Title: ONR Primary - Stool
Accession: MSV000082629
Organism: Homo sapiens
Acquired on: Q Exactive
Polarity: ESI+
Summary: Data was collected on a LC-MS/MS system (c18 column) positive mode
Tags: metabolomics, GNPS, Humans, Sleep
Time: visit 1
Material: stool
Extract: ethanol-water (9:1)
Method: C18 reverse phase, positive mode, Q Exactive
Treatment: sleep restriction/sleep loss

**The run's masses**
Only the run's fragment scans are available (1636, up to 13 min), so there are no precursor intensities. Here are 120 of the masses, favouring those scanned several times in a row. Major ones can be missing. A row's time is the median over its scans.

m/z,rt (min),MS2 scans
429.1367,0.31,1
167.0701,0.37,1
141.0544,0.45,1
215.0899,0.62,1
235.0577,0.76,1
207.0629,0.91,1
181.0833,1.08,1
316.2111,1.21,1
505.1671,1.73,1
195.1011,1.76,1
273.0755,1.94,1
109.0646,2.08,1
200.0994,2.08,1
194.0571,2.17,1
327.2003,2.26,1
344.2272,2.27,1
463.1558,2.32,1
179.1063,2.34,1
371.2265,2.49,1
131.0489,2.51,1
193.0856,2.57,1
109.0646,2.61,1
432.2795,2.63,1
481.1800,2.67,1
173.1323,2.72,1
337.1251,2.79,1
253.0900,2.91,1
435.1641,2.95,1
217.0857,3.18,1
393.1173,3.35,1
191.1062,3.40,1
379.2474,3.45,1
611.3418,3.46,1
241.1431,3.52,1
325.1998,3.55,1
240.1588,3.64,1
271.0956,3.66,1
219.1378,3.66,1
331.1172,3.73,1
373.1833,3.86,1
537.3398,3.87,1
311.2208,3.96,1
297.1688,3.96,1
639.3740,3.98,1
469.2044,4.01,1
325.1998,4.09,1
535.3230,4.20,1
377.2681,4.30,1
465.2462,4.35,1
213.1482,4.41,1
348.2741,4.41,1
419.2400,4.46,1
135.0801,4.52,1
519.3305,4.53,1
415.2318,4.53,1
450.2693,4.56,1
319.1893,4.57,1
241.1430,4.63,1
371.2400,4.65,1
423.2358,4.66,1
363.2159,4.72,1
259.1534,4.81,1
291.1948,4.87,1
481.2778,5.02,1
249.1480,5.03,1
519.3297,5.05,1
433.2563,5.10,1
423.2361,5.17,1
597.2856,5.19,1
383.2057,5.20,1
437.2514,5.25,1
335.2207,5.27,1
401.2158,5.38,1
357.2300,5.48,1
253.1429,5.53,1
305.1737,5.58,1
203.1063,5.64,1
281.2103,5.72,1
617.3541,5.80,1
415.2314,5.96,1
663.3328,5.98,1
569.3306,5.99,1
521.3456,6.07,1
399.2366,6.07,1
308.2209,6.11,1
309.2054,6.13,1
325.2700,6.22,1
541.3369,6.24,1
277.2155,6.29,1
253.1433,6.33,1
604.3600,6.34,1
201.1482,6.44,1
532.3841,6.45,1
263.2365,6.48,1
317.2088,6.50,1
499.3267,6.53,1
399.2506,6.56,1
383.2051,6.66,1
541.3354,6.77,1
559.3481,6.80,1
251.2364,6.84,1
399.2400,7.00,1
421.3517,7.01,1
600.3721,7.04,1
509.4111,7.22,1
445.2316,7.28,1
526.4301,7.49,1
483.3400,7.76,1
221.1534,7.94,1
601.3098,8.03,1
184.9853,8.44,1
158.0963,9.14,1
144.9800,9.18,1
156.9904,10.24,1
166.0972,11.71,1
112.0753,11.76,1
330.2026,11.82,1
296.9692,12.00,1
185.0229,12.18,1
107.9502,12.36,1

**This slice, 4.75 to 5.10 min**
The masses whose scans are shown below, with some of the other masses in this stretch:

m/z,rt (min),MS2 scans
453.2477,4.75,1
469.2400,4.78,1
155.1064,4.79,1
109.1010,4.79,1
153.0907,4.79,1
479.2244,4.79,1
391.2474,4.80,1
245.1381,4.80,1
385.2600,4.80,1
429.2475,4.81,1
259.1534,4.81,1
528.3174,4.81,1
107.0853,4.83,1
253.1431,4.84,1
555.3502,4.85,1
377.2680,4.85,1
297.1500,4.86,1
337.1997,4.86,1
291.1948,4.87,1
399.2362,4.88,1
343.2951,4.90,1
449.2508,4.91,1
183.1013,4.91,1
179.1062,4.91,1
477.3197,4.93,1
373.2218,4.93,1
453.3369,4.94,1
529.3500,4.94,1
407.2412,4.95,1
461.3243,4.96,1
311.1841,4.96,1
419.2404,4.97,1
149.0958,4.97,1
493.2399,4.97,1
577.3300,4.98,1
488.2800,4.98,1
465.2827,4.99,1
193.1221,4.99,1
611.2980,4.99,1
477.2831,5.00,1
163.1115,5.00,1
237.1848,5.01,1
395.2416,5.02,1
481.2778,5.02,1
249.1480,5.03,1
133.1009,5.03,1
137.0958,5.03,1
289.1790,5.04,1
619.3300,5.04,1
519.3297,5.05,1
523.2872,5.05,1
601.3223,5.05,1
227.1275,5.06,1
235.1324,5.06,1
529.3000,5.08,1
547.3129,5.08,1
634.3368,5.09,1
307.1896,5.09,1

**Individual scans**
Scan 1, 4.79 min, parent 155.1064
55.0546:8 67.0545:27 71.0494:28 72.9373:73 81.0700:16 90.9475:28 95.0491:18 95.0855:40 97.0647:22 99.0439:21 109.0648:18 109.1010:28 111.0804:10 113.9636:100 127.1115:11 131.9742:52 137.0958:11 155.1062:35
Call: C9H15O2+; most likely C9H14O2 as [M+H]+. No structure assigned.

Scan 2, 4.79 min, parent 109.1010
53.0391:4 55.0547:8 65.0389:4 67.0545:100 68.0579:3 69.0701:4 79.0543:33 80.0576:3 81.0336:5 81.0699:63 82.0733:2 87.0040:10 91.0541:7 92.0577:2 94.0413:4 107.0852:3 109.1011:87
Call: The ion is C8H13+. Estimated probability 1.00.
Assigned peaks: 55.0547 C4H7+ loss of C4H6; 65.0389 C5H5+ loss of C3H8; 67.0545 C5H7+ loss of C3H6; 69.0701 C5H9+ loss of C3H4; 79.0543 C6H7+ loss of C2H6; 81.0699 C6H9+ loss of C2H4; 109.1011 C8H13+ (precursor)

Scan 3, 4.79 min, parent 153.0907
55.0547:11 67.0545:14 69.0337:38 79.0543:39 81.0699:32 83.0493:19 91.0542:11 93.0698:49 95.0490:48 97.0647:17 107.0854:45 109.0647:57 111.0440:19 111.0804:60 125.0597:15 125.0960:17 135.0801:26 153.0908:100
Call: The ion is C9H13O2+. Estimated probability 1.00.
Assigned peaks: 55.0547 C4H7+ loss of C5H6O2; 67.0545 C5H7+ loss of C4H6O2; 69.0337 C4H5O+ loss of C5H8O; 79.0543 C6H7+ loss of C3H6O2; 81.0699 C6H9+ loss of C3H4O2; 83.0493 C5H7O+ loss of C4H6O; 91.0542 C7H7+ loss of C2H6O2; 93.0698 C7H9+ loss of C2H4O2; 95.0490 C6H7O+ loss of C3H6O; 97.0647 C6H9O+ loss of C3H4O; 107.0854 C8H11+ loss of CH2O2; 109.0647 C7H9O+ loss of C2H4O; 111.0440 C6H7O2+ loss of C3H6; 111.0804 C7H11O+ loss of C2H2O; 125.0597 C7H9O2+ loss of C2H4; 153.0908 C9H13O2+ (precursor)

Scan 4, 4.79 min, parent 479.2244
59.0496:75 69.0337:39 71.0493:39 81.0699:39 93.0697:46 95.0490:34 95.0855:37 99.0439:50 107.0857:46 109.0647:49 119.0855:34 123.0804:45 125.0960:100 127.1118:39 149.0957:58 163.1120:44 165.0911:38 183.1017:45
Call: Low-mass fragments fit 165.0911 C10H13O2+, 163.1120 C11H15O+, 149.0957 C10H13O+, 127.1118 C8H15O+, 119.0855 C9H11+, 109.0647 C7H9O+, 107.0857 C8H11+, 99.0439 C5H7O2+, 95.0855 C7H11+, 95.0490 C6H7O+, 93.0697 C7H9+, 81.0699 C6H9+, 71.0493 C4H7O+, 69.0337 C4H5O+, 59.0496 C3H7O+. Ranked ion formulas (unconfirmed): C29H35O4S+, score 0.32; C23H36NaO9+, score 0.29. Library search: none.

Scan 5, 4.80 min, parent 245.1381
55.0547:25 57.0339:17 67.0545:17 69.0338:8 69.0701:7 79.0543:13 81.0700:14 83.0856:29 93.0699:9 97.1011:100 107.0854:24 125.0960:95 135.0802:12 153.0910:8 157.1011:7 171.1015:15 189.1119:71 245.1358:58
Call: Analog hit: Diethyl 2-methyl-3-oxosuccinate | CCOC(=O)C(=O)C(C)C(=O)OCC | [M+H]+ | delta +42.0470 | +C3H6. That gives C12H20O5 ([M+H]+). The scaffold is a hypothesis.
Assigned peaks: 55.0547 C4H7+; 57.0339 C3H5O+; 67.0545 C5H7+; 69.0338 C4H5O+; 69.0701 C5H9+; 79.0543 C6H7+; 81.0700 C6H9+; 83.0856 C6H11+; 93.0699 C7H9+; 97.1011 C7H13+; 107.0854 C8H11+; 153.0910 C9H13O2+ loss of C3H8O3; 171.1015 C9H15O3+ loss of C3H6O2; 189.1119 C9H17O4+ loss of C3H4O; 245.1358 C12H21O5+ (precursor)

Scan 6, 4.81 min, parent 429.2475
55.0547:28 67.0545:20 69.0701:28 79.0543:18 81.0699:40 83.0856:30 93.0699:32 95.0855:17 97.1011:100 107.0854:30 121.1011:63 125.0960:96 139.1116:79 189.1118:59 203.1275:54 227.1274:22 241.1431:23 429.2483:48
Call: The ion is C22H37O8+. Estimated probability 0.98.
Assigned peaks: 55.0547 C4H7+; 67.0545 C5H7+; 69.0701 C5H9+; 79.0543 C6H7+; 81.0699 C6H9+; 83.0856 C6H11+; 93.0699 C7H9+; 95.0855 C7H11+; 97.1011 C7H13+; 107.0854 C8H11+; 139.1116 C9H15O+; 189.1118 C9H17O4+; 203.1275 C10H19O4+; 227.1274 C12H19O4+; 241.1431 C13H21O4+; 429.2483 C22H37O8+ (precursor)

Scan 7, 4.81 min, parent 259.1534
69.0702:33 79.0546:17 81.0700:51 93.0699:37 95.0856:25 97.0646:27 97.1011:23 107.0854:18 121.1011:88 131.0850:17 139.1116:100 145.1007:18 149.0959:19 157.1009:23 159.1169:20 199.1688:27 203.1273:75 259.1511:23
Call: The ion is C13H23O5+. Estimated probability 0.99.
Assigned peaks: 69.0702 C5H9+; 79.0546 C6H7+; 81.0700 C6H9+; 93.0699 C7H9+; 95.0856 C7H11+; 97.0646 C6H9O+; 97.1011 C7H13+; 107.0854 C8H11+; 131.0850 C10H11+; 139.1116 C9H15O+; 145.1007 C11H13+; 149.0959 C10H13O+; 157.1009 C12H13+; 159.1169 C12H15+; 203.1273 C10H19O4+ loss of C3H4O; 259.1511 C13H23O5+ (precursor)

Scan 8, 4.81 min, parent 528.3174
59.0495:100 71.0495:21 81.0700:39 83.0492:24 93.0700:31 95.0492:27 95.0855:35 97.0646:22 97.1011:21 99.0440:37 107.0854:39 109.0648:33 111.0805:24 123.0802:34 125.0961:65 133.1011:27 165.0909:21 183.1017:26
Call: Low-mass fragments fit 165.0909 C10H13O2+, 133.1011 C10H13+, 111.0805 C7H11O+, 109.0648 C7H9O+, 107.0854 C8H11+, 99.0440 C5H7O2+, 97.1011 C7H13+, 97.0646 C6H9O+, 95.0855 C7H11+, 95.0492 C6H7O+, 93.0700 C7H9+, 83.0492 C5H7O+, 81.0700 C6H9+, 71.0495 C4H7O+, 59.0495 C3H7O+. No confident formula. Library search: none.

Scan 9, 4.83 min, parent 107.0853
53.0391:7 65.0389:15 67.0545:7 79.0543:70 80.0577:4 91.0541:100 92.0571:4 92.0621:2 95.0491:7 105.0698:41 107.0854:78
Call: The ion is C8H11+. Estimated probability 1.00.
Assigned peaks: 53.0391 C4H5+ loss of C4H6; 65.0389 C5H5+ loss of C3H6; 67.0545 C5H7+ loss of C3H4; 79.0543 C6H7+ loss of C2H4; 91.0541 C7H7+ loss of CH4; 107.0854 C8H11+ (precursor)

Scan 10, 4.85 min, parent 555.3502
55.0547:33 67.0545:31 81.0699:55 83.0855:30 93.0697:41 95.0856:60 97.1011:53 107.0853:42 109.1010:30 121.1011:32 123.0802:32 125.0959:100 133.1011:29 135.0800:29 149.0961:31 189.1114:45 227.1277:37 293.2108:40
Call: Best ion formula, uncertain: C30H51O9+. Estimated probability 0.56.
Assigned peaks: 55.0547 C4H7+; 67.0545 C5H7+; 81.0699 C6H9+; 83.0855 C6H11+; 93.0697 C7H9+; 95.0856 C7H11+; 97.1011 C7H13+; 107.0853 C8H11+; 109.1010 C8H13+; 133.1011 C10H13+; 149.0961 C10H13O+; 189.1114 C9H17O4+; 227.1277 C12H19O4+; 293.2108 C18H29O3+

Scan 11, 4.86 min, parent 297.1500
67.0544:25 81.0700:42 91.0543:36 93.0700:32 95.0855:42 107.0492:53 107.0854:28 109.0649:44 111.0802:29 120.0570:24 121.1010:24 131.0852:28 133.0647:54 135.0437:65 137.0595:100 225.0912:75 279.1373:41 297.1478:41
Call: Low-mass fragments fit 131.0852 C10H11+, 111.0802 C7H11O+, 109.0649 C7H9O+, 107.0854 C8H11+, 107.0492 C7H7O+, 95.0855 C7H11+, 93.0700 C7H9+, 91.0543 C7H7+, 81.0700 C6H9+, 67.0544 C5H7+. No confident formula. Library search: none.

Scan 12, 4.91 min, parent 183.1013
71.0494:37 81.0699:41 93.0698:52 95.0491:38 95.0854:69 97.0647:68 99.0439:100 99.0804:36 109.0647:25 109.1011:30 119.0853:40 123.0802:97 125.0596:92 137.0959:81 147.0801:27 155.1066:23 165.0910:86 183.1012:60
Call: The ion is C10H15O3+. Estimated probability 1.00.
Assigned peaks: 71.0494 C4H7O+; 81.0699 C6H9+; 93.0698 C7H9+ loss of C3H6O3; 95.0491 C6H7O+ loss of C4H8O2; 95.0854 C7H11+ loss of C3H4O3; 97.0647 C6H9O+ loss of C4H6O2; 99.0439 C5H7O2+ loss of C5H8O; 99.0804 C6H11O+ loss of C4H4O2; 109.0647 C7H9O+ loss of C3H6O2; 109.1011 C8H13+ loss of C2H2O3; 119.0853 C9H11+ loss of CH2O2 + H2O; 125.0596 C7H9O2+ loss of C3H6O; 137.0959 C9H13O+ loss of CH2O2; 147.0801 C10H11O+ loss of 2 H2O; 155.1066 C9H15O2+ loss of CO; 165.0910 C10H13O2+ loss of H2O; 183.1012 C10H15O3+ (precursor)

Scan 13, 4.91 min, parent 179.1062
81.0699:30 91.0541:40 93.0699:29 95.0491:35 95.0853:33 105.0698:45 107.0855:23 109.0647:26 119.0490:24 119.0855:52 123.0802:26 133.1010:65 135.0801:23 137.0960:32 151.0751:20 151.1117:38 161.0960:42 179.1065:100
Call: C11H15O2+; most likely C11H14O2 as [M+H]+. No structure assigned. Estimated probability 0.75.
Assigned peaks: 81.0699 C6H9+ loss of C5H6O2; 91.0541 C7H7+ loss of C4H8O2; 93.0699 C7H9+ loss of C4H6O2; 95.0491 C6H7O+ loss of C5H8O; 95.0853 C7H11+ loss of C4H4O2; 105.0698 C8H9+ loss of C3H6O2; 107.0855 C8H11+ loss of C3H4O2; 109.0647 C7H9O+ loss of C4H6O; 119.0490 C8H7O+ loss of C3H8O; 119.0855 C9H11+ loss of C2H4O2; 133.1010 C10H13+ loss of CH2O2; 137.0960 C9H13O+ loss of C2H2O; 151.0751 C9H11O2+ loss of C2H4; 151.1117 C10H15O+ loss of CO; 161.0960 C11H13O+ loss of H2O; 179.1065 C11H15O2+ (precursor)
Possible structures (probability): Loliolide, CC1(C)CC(O)CC2(C)OC(=O)C=C12 as [M+H-H2O]+ (19%); 4a,7-dimethyl-6,8a-dihydro-5H-chromen-2-one, CC1=CC2OC(=O)C=CC2(C)CC1 as [M+H]+ (4%); other (77%)

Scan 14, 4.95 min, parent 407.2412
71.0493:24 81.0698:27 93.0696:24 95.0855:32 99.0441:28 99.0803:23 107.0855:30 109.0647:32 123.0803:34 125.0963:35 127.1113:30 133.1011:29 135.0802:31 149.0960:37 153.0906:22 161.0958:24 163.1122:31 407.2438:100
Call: Ranked ion formulas (unconfirmed): C23H35O6+, score 0.54. Top candidate: [M+H]+ of C23H34O6. Assuming C23H35O6+: assigned product ions: 163.1122 C11H15O+, 161.0958 C11H13O+, 153.0906 C9H13O2+, 149.0960 C10H13O+, 133.1011 C10H13+, 127.1113 C8H15O+, 109.0647 C7H9O+, 107.0855 C8H11+, 99.0803 C6H11O+, 99.0441 C5H7O2+, 95.0855 C7H11+, 93.0696 C7H9+, 81.0698 C6H9+, 71.0493 C4H7O+. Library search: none. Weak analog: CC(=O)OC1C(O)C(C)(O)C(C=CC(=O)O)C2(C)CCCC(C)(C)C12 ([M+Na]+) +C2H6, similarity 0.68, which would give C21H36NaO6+.

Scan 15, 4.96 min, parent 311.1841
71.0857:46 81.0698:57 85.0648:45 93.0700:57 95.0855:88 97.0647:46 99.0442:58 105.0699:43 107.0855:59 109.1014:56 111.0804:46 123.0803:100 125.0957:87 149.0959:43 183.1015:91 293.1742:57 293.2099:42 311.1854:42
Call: Best ion formula, uncertain: C17H27O5+. Estimated probability 0.78.
Assigned peaks: 71.0857 C5H11+; 81.0698 C6H9+; 85.0648 C5H9O+; 93.0700 C7H9+; 95.0855 C7H11+; 97.0647 C6H9O+; 99.0442 C5H7O2+; 105.0699 C8H9+; 107.0855 C8H11+; 109.1014 C8H13+; 111.0804 C7H11O+; 149.0959 C10H13O+; 183.1015 C10H15O3+; 293.1742 C17H25O4+ loss of H2O; 311.1854 C17H27O5+ (precursor)

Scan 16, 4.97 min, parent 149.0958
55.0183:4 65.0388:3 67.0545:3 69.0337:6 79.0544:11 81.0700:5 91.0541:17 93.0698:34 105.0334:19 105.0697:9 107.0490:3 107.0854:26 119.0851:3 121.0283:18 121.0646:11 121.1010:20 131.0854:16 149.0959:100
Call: The ion is C10H13O+. Estimated probability 1.00.
Assigned peaks: 55.0183 C3H3O+ loss of C7H10; 65.0388 C5H5+ loss of C5H8O; 67.0545 C5H7+ loss of C5H6O; 69.0337 C4H5O+ loss of C6H8; 79.0544 C6H7+ loss of C4H6O; 81.0700 C6H9+ loss of C4H4O; 91.0541 C7H7+ loss of C3H6O; 93.0698 C7H9+ loss of C3H4O; 105.0334 C7H5O+ loss of C3H8; 105.0697 C8H9+ loss of C2H4O; 107.0490 C7H7O+ loss of C3H6; 107.0854 C8H11+ loss of C2H2O; 119.0851 C9H11+ loss of CH2O; 121.0646 C8H9O+ loss of C2H4; 131.0854 C10H11+ loss of H2O; 149.0959 C10H13O+ (precursor)

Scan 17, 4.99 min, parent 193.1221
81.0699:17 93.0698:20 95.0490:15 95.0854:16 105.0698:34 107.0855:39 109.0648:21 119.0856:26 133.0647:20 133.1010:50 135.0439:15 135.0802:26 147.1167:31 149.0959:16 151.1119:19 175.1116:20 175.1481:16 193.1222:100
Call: The ion is C12H17O2+. Estimated probability 1.00.
Assigned peaks: 81.0699 C6H9+; 93.0698 C7H9+; 95.0490 C6H7O+ loss of C6H10O; 95.0854 C7H11+ loss of C5H6O2; 105.0698 C8H9+ loss of C4H8O2; 107.0855 C8H11+ loss of C4H6O2; 109.0648 C7H9O+ loss of C5H8O; 119.0856 C9H11+ loss of C3H6O2; 133.0647 C9H9O+ loss of C3H8O; 133.1010 C10H13+ loss of C2H4O2; 135.0439 C8H7O2+ loss of C4H10; 147.1167 C11H15+ loss of CH2O2; 149.0959 C10H13O+ loss of C2H4O; 151.1119 C10H15O+ loss of C2H2O; 175.1116 C12H15O+ loss of H2O; 193.1222 C12H17O2+ (precursor)

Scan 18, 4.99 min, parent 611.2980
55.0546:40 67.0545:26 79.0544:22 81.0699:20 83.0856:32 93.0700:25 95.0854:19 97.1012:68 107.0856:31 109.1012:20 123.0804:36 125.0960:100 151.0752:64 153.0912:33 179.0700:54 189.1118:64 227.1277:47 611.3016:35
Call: Low-mass fragments fit 153.0912 C9H13O2+, 151.0752 C9H11O2+, 109.1012 C8H13+, 107.0856 C8H11+, 97.1012 C7H13+, 95.0854 C7H11+, 93.0700 C7H9+, 83.0856 C6H11+, 81.0699 C6H9+, 79.0544 C6H7+, 67.0545 C5H7+, 55.0546 C4H7+. Ranked ion formulas (unconfirmed): C38H43O7+, score 0.22; C30H47N2O9S+, score 0.09. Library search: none.

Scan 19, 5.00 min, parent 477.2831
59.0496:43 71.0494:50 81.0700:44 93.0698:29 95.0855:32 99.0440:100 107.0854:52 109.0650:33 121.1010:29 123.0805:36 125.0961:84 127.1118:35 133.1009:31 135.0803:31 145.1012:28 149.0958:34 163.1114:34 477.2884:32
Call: Ranked ion formulas (unconfirmed): C27H41O7+, score 0.75. Top candidate: [M+H]+ of C27H40O7. Assuming C27H41O7+: assigned product ions: 163.1114 C11H15O+, 149.0958 C10H13O+, 145.1012 C11H13+, 133.1009 C10H13+, 127.1118 C8H15O+, 109.0650 C7H9O+, 107.0854 C8H11+, 99.0440 C5H7O2+, 95.0855 C7H11+, 93.0698 C7H9+, 81.0700 C6H9+, 71.0494 C4H7O+, 59.0496 C3H7O+. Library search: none. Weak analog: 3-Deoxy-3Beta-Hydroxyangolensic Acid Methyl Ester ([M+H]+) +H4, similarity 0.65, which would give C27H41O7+.

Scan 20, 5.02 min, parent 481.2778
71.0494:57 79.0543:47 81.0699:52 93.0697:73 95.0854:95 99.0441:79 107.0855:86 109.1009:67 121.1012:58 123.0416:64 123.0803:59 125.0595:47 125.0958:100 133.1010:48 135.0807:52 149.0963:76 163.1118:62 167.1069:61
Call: Low-mass fragments fit 167.1069 C10H15O2+, 163.1118 C11H15O+, 149.0963 C10H13O+, 133.1010 C10H13+, 125.0595 C7H9O2+, 109.1009 C8H13+, 107.0855 C8H11+, 99.0441 C5H7O2+, 95.0854 C7H11+, 93.0697 C7H9+, 81.0699 C6H9+, 79.0543 C6H7+, 71.0494 C4H7O+. Ranked ion formulas (unconfirmed): C26H41O8+, score 0.50. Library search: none.

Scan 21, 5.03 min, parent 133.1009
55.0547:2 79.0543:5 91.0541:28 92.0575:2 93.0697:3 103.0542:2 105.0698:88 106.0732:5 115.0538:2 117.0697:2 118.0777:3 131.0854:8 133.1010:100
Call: The ion is C10H13+. Estimated probability 1.00.
Assigned peaks: 79.0543 C6H7+ loss of C4H6; 91.0541 C7H7+ loss of C3H6; 105.0698 C8H9+ loss of C2H4; 133.1010 C10H13+ (precursor)

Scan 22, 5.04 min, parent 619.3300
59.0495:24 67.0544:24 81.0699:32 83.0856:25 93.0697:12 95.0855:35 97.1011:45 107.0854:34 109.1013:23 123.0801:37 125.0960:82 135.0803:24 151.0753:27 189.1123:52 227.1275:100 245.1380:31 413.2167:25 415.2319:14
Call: Low-mass fragments fit 151.0753 C9H11O2+, 109.1013 C8H13+, 107.0854 C8H11+, 97.1011 C7H13+, 95.0855 C7H11+, 93.0697 C7H9+, 83.0856 C6H11+, 81.0699 C6H9+, 67.0544 C5H7+, 59.0495 C3H7O+. Ranked ion formulas (unconfirmed): C30H51O13+, score 0.46. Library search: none.

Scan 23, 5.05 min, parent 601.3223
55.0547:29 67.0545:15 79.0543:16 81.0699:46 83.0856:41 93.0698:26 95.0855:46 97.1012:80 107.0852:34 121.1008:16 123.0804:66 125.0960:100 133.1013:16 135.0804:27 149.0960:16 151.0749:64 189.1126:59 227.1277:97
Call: Low-mass fragments fit 149.0960 C10H13O+, 133.1013 C10H13+, 107.0852 C8H11+, 97.1012 C7H13+, 95.0855 C7H11+, 93.0698 C7H9+, 83.0856 C6H11+, 81.0699 C6H9+, 79.0543 C6H7+, 67.0545 C5H7+. Ranked ion formulas (unconfirmed): C30H49O12+, score 0.17. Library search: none.

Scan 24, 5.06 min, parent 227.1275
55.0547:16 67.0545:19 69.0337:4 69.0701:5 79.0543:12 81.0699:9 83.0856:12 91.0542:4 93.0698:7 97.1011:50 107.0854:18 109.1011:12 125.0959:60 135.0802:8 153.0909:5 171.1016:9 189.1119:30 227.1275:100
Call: The ion is C12H19O4+. Estimated probability 1.00.
Assigned peaks: 55.0547 C4H7+; 67.0545 C5H7+; 69.0337 C4H5O+; 69.0701 C5H9+; 79.0543 C6H7+; 81.0699 C6H9+; 83.0856 C6H11+; 91.0542 C7H7+; 93.0698 C7H9+; 97.1011 C7H13+; 107.0854 C8H11+; 109.1011 C8H13+; 153.0909 C9H13O2+ loss of C3H6O2; 171.1016 C9H15O3+ loss of C3H4O; 189.1119 C9H17O4+ loss of C3H2; 227.1275 C12H19O4+ (precursor)

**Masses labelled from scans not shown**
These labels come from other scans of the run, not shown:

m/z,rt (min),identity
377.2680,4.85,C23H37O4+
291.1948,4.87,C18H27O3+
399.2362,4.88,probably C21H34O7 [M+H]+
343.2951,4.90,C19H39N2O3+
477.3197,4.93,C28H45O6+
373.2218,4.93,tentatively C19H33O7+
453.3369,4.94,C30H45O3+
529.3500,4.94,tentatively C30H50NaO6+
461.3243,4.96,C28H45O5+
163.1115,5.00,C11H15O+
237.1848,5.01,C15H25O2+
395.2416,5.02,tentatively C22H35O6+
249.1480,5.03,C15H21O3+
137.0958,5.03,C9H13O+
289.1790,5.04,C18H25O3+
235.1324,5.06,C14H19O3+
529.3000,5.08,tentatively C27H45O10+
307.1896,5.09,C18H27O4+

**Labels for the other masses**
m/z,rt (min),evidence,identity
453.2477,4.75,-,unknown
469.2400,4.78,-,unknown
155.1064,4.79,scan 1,probably C9H14O2 [M+H]+
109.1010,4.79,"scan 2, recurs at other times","C8H13+ (perhaps background, or a peak's tail)"
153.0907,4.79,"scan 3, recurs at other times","C9H13O2+ (perhaps background, or a peak's tail)"
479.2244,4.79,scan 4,unknown
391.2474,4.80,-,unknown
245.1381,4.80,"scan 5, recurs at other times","probably C12H20O5 [M+H]+ (perhaps background, or a peak's tail)"
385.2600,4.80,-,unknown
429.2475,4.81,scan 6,C22H37O8+
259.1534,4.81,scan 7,C13H23O5+
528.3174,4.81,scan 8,unknown
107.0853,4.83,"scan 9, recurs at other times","C8H11+ (perhaps background, or a peak's tail)"
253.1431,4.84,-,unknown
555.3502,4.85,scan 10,tentatively C30H51O9+
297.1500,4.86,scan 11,unknown
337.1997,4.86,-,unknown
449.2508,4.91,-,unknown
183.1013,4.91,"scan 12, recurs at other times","C10H15O3+ (perhaps background, or a peak's tail)"
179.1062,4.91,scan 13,probably C11H14O2 [M+H]+
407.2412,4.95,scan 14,unknown
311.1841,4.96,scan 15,tentatively C17H27O5+
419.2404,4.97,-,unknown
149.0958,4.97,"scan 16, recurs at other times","C10H13O+ (perhaps background, or a peak's tail)"
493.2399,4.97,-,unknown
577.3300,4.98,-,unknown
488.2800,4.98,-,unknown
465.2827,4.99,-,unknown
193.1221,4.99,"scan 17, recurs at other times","C12H17O2+ (perhaps background, or a peak's tail)"
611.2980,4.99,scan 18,unknown
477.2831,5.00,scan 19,unknown
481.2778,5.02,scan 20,unknown
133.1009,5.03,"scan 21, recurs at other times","C10H13+ (perhaps background, or a peak's tail)"
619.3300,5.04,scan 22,unknown
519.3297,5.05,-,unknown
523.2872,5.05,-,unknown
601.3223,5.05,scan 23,unknown
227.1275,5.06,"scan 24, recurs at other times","C12H19O4+ (perhaps background, or a peak's tail)"
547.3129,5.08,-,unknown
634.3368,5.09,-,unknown